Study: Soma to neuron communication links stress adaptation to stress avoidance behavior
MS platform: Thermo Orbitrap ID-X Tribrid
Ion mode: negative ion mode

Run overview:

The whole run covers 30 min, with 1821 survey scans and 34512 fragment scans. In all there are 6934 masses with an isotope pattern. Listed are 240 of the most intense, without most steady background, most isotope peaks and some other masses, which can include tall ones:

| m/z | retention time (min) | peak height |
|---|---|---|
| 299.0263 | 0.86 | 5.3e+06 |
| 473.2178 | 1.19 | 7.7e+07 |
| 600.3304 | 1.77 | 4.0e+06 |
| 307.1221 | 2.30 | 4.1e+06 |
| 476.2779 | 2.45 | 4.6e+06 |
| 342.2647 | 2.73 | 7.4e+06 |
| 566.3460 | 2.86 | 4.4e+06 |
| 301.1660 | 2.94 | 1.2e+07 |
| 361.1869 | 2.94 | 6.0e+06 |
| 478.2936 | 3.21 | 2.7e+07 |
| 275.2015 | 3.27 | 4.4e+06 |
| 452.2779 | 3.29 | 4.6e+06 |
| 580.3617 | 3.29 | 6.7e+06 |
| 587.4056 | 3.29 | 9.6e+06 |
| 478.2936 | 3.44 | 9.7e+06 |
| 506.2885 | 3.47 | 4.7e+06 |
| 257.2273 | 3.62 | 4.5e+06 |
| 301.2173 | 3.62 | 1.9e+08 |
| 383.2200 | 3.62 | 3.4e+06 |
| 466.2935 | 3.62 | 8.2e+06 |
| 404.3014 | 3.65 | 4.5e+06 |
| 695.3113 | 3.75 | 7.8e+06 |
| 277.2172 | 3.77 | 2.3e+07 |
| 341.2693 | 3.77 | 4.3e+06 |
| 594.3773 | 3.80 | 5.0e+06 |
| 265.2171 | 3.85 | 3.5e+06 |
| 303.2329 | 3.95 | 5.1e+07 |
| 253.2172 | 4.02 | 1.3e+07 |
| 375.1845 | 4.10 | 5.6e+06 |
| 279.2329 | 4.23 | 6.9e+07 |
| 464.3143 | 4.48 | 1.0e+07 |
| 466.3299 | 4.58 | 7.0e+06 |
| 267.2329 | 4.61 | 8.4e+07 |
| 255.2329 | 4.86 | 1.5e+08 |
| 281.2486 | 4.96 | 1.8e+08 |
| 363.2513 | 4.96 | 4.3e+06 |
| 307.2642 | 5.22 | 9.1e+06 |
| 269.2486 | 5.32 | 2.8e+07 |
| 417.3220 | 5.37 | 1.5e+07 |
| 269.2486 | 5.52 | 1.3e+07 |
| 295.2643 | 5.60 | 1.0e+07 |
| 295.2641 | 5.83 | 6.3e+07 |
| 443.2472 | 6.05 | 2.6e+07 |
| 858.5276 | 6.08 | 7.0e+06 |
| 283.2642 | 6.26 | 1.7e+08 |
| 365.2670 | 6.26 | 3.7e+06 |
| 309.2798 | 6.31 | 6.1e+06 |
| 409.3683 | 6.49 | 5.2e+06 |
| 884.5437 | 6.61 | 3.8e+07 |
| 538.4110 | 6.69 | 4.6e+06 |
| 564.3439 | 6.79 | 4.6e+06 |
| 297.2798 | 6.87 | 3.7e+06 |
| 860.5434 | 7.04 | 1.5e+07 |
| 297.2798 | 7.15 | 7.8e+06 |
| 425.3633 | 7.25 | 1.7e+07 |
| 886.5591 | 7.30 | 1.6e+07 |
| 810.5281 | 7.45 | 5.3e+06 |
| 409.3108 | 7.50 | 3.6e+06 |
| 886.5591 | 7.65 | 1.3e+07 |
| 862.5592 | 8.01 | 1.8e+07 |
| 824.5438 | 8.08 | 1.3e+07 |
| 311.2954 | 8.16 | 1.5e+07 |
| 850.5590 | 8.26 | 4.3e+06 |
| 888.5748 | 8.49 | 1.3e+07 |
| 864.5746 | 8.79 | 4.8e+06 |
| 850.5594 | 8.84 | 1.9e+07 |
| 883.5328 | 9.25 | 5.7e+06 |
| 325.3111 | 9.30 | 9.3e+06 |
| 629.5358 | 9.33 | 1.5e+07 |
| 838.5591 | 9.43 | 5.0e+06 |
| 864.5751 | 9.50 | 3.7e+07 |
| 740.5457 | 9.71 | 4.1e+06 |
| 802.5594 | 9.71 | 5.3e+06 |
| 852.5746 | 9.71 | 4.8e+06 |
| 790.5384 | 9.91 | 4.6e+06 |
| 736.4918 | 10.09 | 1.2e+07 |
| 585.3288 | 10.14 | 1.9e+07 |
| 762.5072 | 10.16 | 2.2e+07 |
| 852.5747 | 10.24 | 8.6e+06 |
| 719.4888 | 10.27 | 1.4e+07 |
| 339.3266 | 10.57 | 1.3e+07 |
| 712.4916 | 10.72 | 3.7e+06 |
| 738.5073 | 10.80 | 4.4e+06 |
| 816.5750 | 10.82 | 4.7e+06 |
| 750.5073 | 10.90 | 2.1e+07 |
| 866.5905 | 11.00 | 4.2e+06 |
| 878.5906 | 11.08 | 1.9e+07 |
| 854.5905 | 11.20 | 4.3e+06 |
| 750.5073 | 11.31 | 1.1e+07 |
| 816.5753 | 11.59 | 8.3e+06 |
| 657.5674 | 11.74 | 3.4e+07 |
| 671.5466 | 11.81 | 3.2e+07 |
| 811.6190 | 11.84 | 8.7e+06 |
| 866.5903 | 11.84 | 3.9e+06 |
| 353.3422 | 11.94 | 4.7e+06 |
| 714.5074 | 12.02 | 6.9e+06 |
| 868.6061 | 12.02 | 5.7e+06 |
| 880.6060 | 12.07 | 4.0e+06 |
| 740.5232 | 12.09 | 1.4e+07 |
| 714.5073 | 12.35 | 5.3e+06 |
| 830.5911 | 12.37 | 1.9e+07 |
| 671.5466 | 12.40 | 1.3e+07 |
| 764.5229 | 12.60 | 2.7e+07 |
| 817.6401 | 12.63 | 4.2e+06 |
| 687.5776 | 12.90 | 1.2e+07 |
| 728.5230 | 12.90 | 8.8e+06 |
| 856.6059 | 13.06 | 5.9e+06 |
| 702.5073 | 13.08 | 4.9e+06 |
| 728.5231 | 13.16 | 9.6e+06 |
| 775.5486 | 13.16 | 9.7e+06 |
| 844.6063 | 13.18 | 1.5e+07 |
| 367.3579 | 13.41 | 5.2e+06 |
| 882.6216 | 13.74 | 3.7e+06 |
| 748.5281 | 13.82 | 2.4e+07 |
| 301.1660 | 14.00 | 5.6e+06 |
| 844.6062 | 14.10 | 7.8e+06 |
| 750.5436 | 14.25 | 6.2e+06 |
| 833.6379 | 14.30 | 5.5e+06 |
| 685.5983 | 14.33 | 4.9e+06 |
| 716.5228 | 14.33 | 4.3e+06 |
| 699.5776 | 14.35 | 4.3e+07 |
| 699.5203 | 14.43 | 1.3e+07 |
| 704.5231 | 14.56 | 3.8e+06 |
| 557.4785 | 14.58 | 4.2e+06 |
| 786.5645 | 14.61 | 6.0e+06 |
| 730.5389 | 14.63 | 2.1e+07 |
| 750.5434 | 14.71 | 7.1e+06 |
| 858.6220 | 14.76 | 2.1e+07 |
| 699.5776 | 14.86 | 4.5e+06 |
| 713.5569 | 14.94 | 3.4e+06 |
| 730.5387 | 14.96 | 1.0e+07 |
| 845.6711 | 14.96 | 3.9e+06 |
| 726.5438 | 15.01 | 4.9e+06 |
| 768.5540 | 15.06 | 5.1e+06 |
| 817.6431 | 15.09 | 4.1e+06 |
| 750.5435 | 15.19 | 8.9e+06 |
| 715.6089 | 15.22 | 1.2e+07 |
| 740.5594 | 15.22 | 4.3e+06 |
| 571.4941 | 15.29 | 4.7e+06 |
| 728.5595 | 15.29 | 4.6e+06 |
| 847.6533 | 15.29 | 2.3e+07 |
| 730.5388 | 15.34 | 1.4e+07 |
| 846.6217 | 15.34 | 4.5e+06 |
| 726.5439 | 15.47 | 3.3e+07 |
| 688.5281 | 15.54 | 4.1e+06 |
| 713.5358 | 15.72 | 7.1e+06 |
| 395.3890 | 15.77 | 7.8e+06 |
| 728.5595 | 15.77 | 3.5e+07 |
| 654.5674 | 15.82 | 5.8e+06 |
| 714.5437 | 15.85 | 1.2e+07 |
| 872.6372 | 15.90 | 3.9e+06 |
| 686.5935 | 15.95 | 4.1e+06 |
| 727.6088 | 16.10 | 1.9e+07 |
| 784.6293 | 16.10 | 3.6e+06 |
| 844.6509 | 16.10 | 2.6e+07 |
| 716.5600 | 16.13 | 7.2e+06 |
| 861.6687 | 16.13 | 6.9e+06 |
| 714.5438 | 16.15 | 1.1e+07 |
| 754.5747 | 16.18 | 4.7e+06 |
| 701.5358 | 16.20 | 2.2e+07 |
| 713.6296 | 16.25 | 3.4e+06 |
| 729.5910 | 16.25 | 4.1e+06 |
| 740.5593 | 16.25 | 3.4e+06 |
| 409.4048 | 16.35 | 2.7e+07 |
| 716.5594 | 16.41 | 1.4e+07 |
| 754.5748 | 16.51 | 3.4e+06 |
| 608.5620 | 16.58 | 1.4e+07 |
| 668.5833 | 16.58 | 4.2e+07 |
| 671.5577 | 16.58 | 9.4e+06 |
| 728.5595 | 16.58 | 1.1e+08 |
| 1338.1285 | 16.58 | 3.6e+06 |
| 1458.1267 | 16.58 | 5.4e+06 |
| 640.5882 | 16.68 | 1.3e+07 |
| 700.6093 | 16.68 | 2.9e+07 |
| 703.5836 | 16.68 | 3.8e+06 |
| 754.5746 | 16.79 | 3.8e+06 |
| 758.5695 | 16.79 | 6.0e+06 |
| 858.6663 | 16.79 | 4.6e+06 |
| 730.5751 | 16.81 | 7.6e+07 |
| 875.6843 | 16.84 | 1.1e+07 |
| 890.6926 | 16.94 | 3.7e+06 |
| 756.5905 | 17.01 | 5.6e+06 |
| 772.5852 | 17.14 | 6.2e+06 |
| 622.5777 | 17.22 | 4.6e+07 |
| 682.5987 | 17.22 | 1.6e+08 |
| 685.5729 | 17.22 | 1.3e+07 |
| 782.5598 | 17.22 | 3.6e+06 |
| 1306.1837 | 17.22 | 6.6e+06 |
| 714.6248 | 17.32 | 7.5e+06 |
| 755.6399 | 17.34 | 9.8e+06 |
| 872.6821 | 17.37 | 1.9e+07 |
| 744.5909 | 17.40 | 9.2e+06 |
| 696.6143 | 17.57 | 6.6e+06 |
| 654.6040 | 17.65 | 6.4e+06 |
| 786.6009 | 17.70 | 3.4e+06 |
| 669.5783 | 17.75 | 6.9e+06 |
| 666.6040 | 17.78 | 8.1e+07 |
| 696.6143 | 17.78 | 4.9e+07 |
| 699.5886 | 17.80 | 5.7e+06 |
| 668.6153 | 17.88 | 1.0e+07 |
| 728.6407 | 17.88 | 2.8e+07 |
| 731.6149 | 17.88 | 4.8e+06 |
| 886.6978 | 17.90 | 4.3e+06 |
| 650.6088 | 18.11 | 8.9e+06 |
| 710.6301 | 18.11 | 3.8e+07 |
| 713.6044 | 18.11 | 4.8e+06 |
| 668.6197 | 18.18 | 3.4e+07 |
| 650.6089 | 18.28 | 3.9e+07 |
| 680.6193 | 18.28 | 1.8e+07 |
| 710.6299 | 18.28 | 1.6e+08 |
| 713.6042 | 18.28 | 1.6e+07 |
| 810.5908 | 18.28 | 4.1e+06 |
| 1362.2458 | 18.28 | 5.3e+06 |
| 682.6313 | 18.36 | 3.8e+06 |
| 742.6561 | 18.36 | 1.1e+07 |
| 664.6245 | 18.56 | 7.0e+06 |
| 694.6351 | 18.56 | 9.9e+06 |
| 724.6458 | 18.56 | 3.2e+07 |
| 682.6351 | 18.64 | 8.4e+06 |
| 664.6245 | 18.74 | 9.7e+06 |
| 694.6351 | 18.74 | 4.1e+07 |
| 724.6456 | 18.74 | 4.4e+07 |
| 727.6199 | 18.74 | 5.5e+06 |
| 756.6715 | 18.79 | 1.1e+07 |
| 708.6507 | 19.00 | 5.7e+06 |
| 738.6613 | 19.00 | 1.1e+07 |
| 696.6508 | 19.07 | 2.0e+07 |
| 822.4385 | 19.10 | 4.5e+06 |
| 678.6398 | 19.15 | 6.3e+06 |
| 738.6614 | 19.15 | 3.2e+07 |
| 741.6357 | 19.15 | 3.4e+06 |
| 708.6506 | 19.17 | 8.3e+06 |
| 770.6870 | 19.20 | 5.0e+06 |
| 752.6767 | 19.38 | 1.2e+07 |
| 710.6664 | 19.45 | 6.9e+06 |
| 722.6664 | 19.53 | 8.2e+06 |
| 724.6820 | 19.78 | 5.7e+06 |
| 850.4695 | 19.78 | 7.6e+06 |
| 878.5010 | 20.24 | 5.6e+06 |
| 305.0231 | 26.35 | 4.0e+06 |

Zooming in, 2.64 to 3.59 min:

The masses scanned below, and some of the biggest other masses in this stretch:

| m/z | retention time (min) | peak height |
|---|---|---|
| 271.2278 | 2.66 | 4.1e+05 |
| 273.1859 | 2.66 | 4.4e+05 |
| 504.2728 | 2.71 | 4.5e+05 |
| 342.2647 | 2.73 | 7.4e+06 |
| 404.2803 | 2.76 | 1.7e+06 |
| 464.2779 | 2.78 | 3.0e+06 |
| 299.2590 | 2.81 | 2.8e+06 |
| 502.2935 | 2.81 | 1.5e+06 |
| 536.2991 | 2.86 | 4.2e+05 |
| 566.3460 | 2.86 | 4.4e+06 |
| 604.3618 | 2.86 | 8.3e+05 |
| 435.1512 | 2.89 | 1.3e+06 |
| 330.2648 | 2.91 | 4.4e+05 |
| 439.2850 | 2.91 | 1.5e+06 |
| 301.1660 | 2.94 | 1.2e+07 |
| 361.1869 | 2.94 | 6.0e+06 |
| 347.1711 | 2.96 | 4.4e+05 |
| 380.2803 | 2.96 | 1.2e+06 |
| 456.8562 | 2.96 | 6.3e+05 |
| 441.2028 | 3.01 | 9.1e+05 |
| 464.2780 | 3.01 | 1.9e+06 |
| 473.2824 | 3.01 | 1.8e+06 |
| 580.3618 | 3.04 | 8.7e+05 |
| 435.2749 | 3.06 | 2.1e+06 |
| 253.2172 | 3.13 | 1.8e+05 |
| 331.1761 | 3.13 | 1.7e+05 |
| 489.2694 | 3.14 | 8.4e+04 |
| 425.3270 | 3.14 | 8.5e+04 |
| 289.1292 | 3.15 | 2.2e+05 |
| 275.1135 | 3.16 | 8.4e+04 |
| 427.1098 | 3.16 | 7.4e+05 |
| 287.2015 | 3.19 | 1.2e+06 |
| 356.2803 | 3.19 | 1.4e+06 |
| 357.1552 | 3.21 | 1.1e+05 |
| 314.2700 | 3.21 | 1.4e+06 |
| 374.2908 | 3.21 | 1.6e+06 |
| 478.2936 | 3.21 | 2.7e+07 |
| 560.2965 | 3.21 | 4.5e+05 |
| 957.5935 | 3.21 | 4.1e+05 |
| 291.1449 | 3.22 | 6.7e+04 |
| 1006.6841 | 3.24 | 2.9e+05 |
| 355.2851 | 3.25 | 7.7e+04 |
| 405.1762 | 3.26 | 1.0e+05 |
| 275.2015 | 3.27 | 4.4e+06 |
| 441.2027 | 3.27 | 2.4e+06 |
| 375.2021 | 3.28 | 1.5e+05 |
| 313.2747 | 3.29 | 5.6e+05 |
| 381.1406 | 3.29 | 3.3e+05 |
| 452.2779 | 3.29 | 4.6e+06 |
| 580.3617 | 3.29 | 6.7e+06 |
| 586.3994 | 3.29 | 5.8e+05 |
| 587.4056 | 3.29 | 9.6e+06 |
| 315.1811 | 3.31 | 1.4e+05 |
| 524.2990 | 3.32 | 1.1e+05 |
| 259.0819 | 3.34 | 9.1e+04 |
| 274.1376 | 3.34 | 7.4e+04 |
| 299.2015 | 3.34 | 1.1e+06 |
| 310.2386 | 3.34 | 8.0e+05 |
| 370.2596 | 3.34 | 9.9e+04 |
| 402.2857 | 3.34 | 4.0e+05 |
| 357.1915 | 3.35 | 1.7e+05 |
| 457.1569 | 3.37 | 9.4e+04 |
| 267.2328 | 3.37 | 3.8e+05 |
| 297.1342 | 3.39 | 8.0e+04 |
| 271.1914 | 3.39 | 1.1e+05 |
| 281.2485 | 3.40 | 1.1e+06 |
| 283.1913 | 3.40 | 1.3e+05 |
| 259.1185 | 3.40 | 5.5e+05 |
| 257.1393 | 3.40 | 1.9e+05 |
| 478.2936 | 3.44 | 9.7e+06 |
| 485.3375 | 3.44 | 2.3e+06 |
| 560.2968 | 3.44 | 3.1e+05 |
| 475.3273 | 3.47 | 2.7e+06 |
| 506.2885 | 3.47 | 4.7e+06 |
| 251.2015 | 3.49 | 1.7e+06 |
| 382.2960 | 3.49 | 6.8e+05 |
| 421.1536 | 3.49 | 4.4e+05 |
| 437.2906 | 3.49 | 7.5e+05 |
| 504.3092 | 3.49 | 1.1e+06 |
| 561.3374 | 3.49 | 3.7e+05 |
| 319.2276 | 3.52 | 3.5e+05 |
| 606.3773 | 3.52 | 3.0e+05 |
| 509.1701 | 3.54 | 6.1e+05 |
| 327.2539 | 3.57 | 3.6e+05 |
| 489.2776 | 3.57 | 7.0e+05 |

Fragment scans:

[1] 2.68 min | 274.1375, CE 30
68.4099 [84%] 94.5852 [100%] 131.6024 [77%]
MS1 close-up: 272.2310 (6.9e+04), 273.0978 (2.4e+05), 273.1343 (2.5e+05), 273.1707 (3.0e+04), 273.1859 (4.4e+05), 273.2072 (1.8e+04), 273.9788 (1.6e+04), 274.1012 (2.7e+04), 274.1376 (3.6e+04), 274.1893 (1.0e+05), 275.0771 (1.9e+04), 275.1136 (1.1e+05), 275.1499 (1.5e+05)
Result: Best ion formula, uncertain: C13H21O6-. What was isolated is the M+1 isotope of that ion. The spectrum may be mixed.

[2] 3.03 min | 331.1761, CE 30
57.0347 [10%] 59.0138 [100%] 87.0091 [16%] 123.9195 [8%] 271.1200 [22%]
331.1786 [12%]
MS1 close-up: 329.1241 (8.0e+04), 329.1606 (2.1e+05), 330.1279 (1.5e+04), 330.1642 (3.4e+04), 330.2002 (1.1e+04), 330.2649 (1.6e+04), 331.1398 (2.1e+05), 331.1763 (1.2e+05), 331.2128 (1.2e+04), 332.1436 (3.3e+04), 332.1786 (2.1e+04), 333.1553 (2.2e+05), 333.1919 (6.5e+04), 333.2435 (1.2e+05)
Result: The ion is C16H27O7-.
Peaks: 331.1786: C16H27O7- precursor; 87.0091: C3H3O3-; 59.0138: C2H3O2-; 57.0347: C3H5O-

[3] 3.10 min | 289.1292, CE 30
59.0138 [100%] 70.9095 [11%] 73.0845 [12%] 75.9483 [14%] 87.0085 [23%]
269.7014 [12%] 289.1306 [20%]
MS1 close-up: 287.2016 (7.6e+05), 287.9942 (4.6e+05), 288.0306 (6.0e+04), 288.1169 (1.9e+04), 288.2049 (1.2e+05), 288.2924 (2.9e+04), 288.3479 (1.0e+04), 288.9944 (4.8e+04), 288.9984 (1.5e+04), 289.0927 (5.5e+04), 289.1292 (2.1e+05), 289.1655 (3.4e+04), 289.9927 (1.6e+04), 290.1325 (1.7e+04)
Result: The ion is C13H21O7-. A better scan would help confirm this.
Peaks: 289.1306: C13H21O7- precursor; 87.0085: C3H3O3-; 59.0138: C2H3O2-

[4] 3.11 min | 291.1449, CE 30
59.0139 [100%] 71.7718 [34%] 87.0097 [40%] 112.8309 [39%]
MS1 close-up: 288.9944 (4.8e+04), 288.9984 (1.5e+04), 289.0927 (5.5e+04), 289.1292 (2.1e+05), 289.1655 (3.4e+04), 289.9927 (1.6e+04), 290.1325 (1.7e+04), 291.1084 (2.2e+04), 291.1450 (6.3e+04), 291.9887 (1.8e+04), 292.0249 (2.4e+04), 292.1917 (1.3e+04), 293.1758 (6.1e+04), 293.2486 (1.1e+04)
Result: The ion is C13H23O7-. Another ion of the same compound would help confirm this.
Peaks: 87.0097: C3H3O3-; 59.0139: C2H3O2-

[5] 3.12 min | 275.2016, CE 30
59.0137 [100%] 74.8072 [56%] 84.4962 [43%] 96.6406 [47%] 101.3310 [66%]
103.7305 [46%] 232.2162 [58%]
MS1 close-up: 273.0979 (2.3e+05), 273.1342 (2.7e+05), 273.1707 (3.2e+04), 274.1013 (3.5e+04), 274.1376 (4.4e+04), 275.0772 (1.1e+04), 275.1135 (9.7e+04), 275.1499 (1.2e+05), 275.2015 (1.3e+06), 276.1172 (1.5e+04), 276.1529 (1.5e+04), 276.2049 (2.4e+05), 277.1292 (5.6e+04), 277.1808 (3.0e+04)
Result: The ion is C18H27O2-. A better scan would help confirm this. Much of the strong signal is not assigned to this ion.

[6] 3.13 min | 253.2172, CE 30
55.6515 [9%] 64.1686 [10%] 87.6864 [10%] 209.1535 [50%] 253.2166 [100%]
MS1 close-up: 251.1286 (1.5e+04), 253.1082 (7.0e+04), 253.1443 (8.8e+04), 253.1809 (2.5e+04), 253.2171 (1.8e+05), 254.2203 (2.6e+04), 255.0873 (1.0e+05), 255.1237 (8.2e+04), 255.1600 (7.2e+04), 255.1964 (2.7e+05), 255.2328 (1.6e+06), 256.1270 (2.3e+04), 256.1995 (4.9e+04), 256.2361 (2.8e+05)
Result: The ion is C16H29O2-. A better scan would help confirm this. The spectrum may be mixed.

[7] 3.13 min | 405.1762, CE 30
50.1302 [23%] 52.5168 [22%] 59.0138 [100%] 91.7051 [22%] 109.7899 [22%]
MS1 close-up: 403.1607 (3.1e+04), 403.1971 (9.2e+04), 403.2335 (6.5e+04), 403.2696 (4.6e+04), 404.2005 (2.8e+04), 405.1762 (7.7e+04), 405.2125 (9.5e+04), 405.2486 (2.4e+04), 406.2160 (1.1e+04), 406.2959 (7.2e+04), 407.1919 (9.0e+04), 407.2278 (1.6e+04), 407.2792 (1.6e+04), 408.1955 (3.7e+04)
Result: Best ion formula, uncertain: C18H29O10-. A better scan would help confirm this. The spectrum may be mixed.
Peaks: 59.0138: C2H3O2-

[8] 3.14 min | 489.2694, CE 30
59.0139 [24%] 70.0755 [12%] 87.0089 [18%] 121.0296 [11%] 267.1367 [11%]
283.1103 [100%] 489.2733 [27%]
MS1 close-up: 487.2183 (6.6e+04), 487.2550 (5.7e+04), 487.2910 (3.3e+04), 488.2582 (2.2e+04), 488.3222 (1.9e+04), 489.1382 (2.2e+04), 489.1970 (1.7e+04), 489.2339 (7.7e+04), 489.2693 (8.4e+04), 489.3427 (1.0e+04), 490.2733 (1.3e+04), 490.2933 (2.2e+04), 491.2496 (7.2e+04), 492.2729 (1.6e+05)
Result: Tentative formulas, best first: C23H36F3N4O4-, score 1.00. Under C23H36F3N4O4-: peaks explained: 283.1103 C13H16FN2O4-, 267.1367 C16H18F3-, 121.0296 C7H5O2-, 87.0089 C3H3O3-, 59.0139 C2H3O2-. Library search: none. The spectrum may be mixed.

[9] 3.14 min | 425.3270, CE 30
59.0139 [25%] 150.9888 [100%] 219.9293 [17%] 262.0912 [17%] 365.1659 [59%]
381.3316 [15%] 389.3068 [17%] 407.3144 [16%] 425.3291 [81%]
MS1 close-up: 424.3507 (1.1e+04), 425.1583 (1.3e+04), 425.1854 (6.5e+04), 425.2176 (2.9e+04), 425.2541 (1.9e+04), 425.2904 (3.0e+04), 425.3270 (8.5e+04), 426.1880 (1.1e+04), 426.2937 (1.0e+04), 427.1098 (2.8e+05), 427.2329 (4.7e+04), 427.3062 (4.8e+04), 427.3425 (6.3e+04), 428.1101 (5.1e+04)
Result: The ion is C25H45O5-. A better scan would help confirm this. Much of the strong signal is not assigned to this ion. The spectrum may be mixed.

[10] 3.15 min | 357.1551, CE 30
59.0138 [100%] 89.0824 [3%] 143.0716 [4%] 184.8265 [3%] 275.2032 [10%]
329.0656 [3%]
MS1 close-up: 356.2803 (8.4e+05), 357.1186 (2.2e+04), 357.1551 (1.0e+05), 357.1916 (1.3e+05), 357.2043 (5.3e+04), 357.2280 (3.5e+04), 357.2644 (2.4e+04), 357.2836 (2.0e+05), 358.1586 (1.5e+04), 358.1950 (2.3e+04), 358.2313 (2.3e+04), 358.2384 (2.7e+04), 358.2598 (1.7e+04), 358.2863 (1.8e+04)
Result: Best ion formula, uncertain: C17H25O8-. The spectrum may be mixed.
Peaks: 143.0716: C7H11O3-; 59.0138: C2H3O2-

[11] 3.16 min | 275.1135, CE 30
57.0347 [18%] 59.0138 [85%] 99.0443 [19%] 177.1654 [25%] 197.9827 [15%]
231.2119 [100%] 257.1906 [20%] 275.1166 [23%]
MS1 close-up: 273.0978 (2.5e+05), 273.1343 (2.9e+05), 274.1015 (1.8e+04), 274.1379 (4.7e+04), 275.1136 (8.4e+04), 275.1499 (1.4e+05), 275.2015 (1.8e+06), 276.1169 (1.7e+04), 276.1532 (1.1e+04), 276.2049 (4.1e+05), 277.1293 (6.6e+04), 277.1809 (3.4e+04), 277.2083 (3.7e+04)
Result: Best ion formula, uncertain: C12H19O7-. A better scan would help confirm this. The spectrum may be mixed.

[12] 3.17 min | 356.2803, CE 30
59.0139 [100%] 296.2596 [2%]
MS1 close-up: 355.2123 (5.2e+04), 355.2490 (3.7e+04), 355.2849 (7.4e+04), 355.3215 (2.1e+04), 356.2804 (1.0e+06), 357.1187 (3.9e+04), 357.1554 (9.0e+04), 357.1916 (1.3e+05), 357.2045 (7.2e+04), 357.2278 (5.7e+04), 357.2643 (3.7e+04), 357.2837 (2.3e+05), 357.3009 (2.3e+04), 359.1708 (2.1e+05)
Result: The ion is C20H38NO4-.
Peaks: 59.0139: C2H3O2-

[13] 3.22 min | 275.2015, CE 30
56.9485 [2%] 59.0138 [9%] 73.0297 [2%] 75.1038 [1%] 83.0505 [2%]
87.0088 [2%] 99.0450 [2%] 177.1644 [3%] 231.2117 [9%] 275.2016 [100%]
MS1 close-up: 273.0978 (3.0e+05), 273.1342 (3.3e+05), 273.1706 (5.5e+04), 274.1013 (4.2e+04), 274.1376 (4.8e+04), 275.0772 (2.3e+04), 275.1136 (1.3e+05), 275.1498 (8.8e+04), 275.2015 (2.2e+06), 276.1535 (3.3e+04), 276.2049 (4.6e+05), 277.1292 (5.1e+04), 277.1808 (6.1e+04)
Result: The ion is C18H27O2-. Class: Fatty Acyls.
Peaks: 275.2016: C18H27O2- precursor; 231.2117: C17H27-; 177.1644: C13H21-; 99.0450: C5H7O2-; 83.0505: C5H7O-; 73.0297: C3H5O2-; 59.0138: C2H3O2-

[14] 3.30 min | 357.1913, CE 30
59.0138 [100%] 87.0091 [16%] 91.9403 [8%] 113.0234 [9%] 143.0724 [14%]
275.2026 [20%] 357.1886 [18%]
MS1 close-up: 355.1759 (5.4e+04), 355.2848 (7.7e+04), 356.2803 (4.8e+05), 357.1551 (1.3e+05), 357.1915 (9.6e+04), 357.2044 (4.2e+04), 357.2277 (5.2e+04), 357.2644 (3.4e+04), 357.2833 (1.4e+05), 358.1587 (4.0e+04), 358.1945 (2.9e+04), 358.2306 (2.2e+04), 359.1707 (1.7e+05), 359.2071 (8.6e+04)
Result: The ion is C18H29O7-.
Peaks: 357.1886: C18H29O7- precursor; 113.0234: C5H5O3-; 87.0091: C3H3O3-; 59.0138: C2H3O2-

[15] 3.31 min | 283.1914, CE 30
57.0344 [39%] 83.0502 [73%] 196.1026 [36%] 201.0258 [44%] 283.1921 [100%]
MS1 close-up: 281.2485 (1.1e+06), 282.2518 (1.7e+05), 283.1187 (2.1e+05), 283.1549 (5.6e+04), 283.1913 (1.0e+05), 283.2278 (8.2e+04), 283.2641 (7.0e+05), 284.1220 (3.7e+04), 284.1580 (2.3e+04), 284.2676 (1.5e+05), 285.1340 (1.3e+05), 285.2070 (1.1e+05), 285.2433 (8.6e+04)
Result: The ion is C16H27O4-.
Peaks: 283.1921: C16H27O4- precursor; 83.0502: C5H7O-; 57.0344: C3H5O-

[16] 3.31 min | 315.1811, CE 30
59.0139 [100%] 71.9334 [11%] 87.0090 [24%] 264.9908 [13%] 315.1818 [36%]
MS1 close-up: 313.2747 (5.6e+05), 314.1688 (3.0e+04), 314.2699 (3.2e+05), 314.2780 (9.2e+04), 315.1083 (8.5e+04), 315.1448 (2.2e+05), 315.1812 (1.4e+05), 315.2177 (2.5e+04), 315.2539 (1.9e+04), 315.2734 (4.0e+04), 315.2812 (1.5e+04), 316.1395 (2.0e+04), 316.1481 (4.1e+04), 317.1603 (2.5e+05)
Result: The ion is C16H27O6-.
Peaks: 315.1818: C16H27O6- precursor; 87.0090: C3H3O3-; 59.0139: C2H3O2-

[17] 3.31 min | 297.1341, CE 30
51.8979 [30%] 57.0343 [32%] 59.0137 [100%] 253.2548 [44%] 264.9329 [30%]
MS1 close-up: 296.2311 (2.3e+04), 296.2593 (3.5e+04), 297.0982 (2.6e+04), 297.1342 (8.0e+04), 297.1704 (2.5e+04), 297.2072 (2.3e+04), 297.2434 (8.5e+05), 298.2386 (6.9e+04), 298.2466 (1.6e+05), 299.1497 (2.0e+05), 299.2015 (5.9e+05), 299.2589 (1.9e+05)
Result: The ion is C15H21O6-.
Peaks: 59.0137: C2H3O2-; 57.0343: C3H5O-

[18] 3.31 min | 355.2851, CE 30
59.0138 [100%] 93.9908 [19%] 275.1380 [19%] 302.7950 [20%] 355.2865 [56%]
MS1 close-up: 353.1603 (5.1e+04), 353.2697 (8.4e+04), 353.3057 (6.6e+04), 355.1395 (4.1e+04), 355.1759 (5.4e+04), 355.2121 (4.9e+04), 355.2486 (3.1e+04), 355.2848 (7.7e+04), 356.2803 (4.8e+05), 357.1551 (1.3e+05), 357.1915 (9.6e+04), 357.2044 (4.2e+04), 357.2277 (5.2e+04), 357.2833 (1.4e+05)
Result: The ion is C21H39O4-.
Peaks: 355.2865: C21H39O4- precursor; 59.0138: C2H3O2-

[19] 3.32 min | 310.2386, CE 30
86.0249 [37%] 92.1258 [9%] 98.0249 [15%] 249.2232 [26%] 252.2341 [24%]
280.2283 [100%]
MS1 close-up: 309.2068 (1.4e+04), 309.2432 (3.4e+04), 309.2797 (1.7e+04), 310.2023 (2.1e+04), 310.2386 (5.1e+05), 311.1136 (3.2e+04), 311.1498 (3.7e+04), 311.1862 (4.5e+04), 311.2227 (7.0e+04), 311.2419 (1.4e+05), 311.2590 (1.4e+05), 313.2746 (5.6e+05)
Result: Likely formula C18H33NO3 ([M-H]-, ion C18H32NO3-).
Peaks: 280.2283: C17H30NO2-; 252.2341: C16H30NO-; 249.2232: C17H29O-; 98.0249: C4H4NO2-; 86.0249: C3H4NO2-
Ranked candidates for C18H33NO3 [M-H]-: CCCCCCCCCCCCC=CC1OC(=O)NC1CO (in silico) (0.08); C14-homoserine lactone, CCCCCCCCCCCCCC(=O)NC1CCOC1=O (0.04); none of these (0.88)

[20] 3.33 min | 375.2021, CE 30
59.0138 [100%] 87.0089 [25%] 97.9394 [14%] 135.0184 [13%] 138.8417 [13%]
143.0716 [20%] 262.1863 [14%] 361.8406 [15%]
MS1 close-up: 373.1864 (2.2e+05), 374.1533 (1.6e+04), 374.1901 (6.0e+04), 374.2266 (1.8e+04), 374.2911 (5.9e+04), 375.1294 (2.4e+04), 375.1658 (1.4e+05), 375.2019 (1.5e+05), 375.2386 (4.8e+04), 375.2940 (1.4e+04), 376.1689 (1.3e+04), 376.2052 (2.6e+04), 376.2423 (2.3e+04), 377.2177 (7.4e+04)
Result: The ion is C18H31O8-.
Peaks: 143.0716: C7H11O3-; 87.0089: C3H3O3-; 59.0138: C2H3O2-

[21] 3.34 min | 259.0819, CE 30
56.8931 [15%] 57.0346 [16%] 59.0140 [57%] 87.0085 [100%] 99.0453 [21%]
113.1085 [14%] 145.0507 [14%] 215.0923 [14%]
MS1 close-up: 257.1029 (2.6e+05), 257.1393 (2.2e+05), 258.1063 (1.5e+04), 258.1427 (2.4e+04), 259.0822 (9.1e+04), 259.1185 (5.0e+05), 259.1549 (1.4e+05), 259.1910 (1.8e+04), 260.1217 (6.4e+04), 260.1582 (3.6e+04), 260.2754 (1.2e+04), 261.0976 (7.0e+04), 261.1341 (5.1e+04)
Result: The ion is C11H15O7-.
Peaks: 215.0923: C10H15O5-; 145.0507: C6H9O4-; 99.0453: C5H7O2-; 87.0085: C3H3O3-; 59.0140: C2H3O2-; 57.0346: C3H5O-

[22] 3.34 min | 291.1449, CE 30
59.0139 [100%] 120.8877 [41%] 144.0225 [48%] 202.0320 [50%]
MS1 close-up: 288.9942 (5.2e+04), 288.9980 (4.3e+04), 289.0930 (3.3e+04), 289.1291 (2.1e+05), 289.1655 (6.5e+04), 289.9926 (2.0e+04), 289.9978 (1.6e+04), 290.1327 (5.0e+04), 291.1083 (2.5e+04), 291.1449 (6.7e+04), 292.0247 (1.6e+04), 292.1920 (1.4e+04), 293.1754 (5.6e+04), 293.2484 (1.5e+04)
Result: The ion is C13H23O7-. Another ion of the same compound would help confirm this.
Peaks: 59.0139: C2H3O2-

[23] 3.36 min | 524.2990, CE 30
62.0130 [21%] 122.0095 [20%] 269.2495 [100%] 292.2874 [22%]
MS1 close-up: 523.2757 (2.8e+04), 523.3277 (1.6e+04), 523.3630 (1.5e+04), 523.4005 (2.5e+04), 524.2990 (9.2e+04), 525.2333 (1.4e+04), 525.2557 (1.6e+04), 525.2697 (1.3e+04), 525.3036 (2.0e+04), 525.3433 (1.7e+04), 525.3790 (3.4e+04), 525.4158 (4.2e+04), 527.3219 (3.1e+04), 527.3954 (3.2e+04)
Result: The ion is C24H47NO9P-. Class: Glycerophospholipids. Another ion of the same compound would help confirm this.
Peaks: 269.2495: C17H33O2-; 122.0095: C2H4NO5-

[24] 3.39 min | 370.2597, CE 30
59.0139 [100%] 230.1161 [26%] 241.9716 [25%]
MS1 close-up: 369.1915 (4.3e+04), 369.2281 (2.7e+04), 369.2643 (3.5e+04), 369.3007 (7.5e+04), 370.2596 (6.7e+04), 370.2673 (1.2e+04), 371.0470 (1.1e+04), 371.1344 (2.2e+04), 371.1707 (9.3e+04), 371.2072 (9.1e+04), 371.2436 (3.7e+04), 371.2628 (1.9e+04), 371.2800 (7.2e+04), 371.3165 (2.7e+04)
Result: Best ion formula, uncertain: C20H36NO5-.
Peaks: 59.0139: C2H3O2-

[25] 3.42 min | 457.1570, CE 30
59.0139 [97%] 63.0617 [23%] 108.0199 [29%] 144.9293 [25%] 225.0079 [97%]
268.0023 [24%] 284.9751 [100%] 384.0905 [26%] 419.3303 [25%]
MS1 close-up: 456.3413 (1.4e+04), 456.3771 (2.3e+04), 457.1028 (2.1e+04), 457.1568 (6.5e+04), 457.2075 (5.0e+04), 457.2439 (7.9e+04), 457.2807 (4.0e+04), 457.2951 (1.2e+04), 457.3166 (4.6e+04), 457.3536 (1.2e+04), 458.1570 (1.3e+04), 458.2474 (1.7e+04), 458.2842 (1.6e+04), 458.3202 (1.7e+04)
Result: No confident formula. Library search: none. The spectrum may be mixed.

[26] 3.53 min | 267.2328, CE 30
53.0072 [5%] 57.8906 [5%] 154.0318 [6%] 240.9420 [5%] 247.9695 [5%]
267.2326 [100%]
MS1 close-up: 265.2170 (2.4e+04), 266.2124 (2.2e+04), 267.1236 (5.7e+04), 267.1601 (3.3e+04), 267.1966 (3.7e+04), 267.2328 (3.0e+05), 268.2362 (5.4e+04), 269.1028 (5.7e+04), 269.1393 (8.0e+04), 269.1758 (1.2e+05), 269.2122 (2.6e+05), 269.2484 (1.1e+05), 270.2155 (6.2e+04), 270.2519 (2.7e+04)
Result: Best ion formula, uncertain: C17H31O2-. A better scan would help confirm this.

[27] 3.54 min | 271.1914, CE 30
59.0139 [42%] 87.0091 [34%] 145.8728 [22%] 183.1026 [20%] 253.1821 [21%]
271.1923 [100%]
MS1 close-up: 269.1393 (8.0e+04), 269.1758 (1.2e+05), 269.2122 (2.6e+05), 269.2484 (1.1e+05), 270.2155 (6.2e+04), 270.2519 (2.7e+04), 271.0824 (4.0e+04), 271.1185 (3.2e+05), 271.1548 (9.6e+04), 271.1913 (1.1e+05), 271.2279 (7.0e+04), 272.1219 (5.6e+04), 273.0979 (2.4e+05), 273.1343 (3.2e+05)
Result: The ion is C15H27O4-.
Peaks: 271.1923: C15H27O4- precursor; 183.1026: C10H15O3-; 87.0091: C3H3O3-; 59.0139: C2H3O2-

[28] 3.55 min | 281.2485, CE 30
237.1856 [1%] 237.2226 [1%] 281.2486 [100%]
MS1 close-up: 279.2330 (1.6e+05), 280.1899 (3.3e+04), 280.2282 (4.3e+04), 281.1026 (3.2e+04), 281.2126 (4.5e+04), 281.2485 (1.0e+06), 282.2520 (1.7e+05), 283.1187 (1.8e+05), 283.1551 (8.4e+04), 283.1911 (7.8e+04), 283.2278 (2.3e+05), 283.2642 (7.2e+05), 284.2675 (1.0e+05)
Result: The ion is C18H33O2-. May be an in-source fragment.
Peaks: 281.2486: C18H33O2- precursor; 237.2226: C16H29O-; 237.1856: C15H25O2-

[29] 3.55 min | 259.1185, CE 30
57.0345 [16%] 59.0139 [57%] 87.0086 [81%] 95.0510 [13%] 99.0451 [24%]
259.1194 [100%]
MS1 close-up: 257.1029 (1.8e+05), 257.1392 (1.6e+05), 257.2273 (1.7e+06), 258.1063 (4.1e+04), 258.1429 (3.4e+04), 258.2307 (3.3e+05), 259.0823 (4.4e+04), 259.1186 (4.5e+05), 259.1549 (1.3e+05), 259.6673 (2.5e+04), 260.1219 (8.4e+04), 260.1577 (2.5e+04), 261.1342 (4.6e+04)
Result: The ion is C12H19O6-.
Peaks: 259.1194: C12H19O6- precursor; 99.0451: C5H7O2-; 95.0510: C6H7O-; 87.0086: C3H3O3-; 59.0139: C2H3O2-; 57.0345: C3H5O-

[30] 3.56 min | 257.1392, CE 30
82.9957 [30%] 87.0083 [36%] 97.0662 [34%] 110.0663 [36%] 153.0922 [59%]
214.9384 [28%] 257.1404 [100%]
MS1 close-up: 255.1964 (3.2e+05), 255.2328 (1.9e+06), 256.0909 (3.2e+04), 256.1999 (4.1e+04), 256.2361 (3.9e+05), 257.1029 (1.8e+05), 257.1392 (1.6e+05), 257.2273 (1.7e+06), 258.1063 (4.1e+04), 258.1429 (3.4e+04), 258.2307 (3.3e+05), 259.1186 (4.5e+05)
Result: The ion is C13H21O5-.
Peaks: 257.1404: C13H21O5- precursor; 153.0922: C9H13O2-; 97.0662: C6H9O-; 87.0083: C3H3O3-

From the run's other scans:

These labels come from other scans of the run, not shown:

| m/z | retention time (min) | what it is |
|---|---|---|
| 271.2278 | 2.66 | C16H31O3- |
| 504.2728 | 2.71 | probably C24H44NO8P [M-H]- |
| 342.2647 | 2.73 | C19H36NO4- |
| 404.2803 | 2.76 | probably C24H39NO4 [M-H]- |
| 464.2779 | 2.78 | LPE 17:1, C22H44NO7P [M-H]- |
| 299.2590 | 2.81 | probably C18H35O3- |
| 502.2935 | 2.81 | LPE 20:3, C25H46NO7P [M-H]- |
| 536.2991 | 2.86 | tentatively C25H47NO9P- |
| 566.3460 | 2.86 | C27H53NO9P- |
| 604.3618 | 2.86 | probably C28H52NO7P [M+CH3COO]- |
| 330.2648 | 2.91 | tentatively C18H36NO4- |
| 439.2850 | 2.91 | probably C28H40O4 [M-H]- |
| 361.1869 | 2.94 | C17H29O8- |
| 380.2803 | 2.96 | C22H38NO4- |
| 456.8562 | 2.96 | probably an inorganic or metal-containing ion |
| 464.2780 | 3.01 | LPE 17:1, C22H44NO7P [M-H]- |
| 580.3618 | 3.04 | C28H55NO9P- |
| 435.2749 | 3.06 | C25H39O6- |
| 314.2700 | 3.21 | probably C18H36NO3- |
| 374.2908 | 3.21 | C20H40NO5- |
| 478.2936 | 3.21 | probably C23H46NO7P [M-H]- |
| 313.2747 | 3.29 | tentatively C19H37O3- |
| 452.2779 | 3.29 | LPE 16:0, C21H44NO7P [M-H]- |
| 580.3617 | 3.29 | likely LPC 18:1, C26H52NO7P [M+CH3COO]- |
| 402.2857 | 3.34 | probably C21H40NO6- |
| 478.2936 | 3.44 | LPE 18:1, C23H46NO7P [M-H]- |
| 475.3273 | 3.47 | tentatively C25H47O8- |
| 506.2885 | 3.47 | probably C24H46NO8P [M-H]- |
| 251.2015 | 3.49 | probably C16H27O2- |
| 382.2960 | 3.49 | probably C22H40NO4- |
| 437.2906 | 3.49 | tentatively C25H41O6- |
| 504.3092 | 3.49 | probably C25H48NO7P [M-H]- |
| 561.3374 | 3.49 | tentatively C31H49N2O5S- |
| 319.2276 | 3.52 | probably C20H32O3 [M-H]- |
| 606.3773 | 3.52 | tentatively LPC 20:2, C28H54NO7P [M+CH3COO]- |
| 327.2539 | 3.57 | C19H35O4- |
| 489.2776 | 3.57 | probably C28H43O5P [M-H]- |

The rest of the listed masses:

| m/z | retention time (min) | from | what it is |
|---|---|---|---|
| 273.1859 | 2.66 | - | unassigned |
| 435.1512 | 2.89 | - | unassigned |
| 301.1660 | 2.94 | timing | probably [M-H]- of the molecule that gives 361.1869 (C15H26O6) |
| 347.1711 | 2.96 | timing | probably [M+HCOO]- of the molecule that gives 361.1869 (C15H26O6) |
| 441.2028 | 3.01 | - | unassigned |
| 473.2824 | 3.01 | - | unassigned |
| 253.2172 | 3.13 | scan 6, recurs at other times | probably C16H29O2- (the spectrum may be mixed) (perhaps background, or a peak's tail) |
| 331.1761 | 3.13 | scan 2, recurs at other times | C16H27O7- (perhaps background, or a peak's tail) |
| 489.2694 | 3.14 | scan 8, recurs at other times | unassigned (perhaps background, or a peak's tail) |
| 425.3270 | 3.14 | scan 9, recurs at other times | probably C25H45O5- (the spectrum may be mixed) (perhaps background, or a peak's tail) |
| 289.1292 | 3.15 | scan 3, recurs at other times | probably C13H21O7- (perhaps background, or a peak's tail) |
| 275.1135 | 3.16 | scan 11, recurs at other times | tentatively C12H19O7- (the spectrum may be mixed) (perhaps background, or a peak's tail) |
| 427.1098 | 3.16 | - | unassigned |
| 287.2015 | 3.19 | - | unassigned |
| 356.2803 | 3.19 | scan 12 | C20H38NO4- |
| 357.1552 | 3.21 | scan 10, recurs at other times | tentatively C17H25O8- (the spectrum may be mixed) (perhaps background, or a peak's tail) |
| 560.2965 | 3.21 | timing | probably [M-H+CH3COONa]- of the molecule that gives 478.2936 (C23H46NO7P) |
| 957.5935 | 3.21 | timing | probably [2M-H]- of the molecule that gives 478.2936 (C23H46NO7P) |
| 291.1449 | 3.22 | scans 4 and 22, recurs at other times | probably C13H23O7- (perhaps background, or a peak's tail) |
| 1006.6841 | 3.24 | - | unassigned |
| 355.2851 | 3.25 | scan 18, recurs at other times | C21H39O4- (perhaps background, or a peak's tail) |
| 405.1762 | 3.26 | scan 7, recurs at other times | tentatively C18H29O10- (the spectrum may be mixed) (perhaps background, or a peak's tail) |
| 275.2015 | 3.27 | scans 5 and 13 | probably C18H27O2- (the spectrum may be mixed) |
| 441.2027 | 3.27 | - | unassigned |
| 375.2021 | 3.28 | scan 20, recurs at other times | C18H31O8- (perhaps background, or a peak's tail) |
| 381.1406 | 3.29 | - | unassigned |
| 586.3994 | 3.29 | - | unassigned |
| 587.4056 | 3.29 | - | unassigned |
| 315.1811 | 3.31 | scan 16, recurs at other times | C16H27O6- (perhaps background, or a peak's tail) |
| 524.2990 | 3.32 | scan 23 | probably C24H47NO9P- |
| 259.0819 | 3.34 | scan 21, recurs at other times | C11H15O7- (perhaps background, or a peak's tail) |
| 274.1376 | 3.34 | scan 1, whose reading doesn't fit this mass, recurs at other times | unassigned (perhaps background, or a peak's tail) |
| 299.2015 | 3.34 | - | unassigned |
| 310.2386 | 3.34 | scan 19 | probably C18H33NO3 [M-H]- |
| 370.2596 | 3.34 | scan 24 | tentatively C20H36NO5- |
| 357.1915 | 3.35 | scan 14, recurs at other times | C18H29O7- (perhaps background, or a peak's tail) |
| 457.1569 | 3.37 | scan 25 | unassigned |
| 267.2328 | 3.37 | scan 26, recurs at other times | tentatively C17H31O2- (perhaps background, or a peak's tail) |
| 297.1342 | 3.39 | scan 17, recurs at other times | C15H21O6- (perhaps background, or a peak's tail) |
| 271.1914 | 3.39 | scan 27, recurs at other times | C15H27O4- (perhaps background, or a peak's tail) |
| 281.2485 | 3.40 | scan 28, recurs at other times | C18H33O2- (perhaps background, or a peak's tail) |
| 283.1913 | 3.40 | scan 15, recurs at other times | C16H27O4- (perhaps background, or a peak's tail) |
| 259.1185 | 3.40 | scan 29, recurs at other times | C12H19O6- (perhaps background, or a peak's tail) |
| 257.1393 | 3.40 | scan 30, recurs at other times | C13H21O5- (perhaps background, or a peak's tail) |
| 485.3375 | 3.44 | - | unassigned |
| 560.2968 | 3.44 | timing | probably [M-H+CH3COONa]- of the molecule that gives 478.2936 (LPE 18:1) |
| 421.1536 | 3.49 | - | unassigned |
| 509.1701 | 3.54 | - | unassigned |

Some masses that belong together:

- At 2.94 min, 3 masses probably come from one molecule, C15H26O6: 361.1869 [M+CH3COO]-, 301.1660 [M-H]- and 347.1711 [M+HCOO]-.
- At 3.21 min, 3 masses probably come from one molecule, C23H46NO7P: 478.2936 [M-H]-, 560.2965 [M-H+CH3COONa]- and 957.5935 [2M-H]-.
- At 3.44 min, 2 masses probably come from one molecule, LPE 18:1 (C23H46NO7P): 478.2936 [M-H]- and 560.2968 [M-H+CH3COONa]-.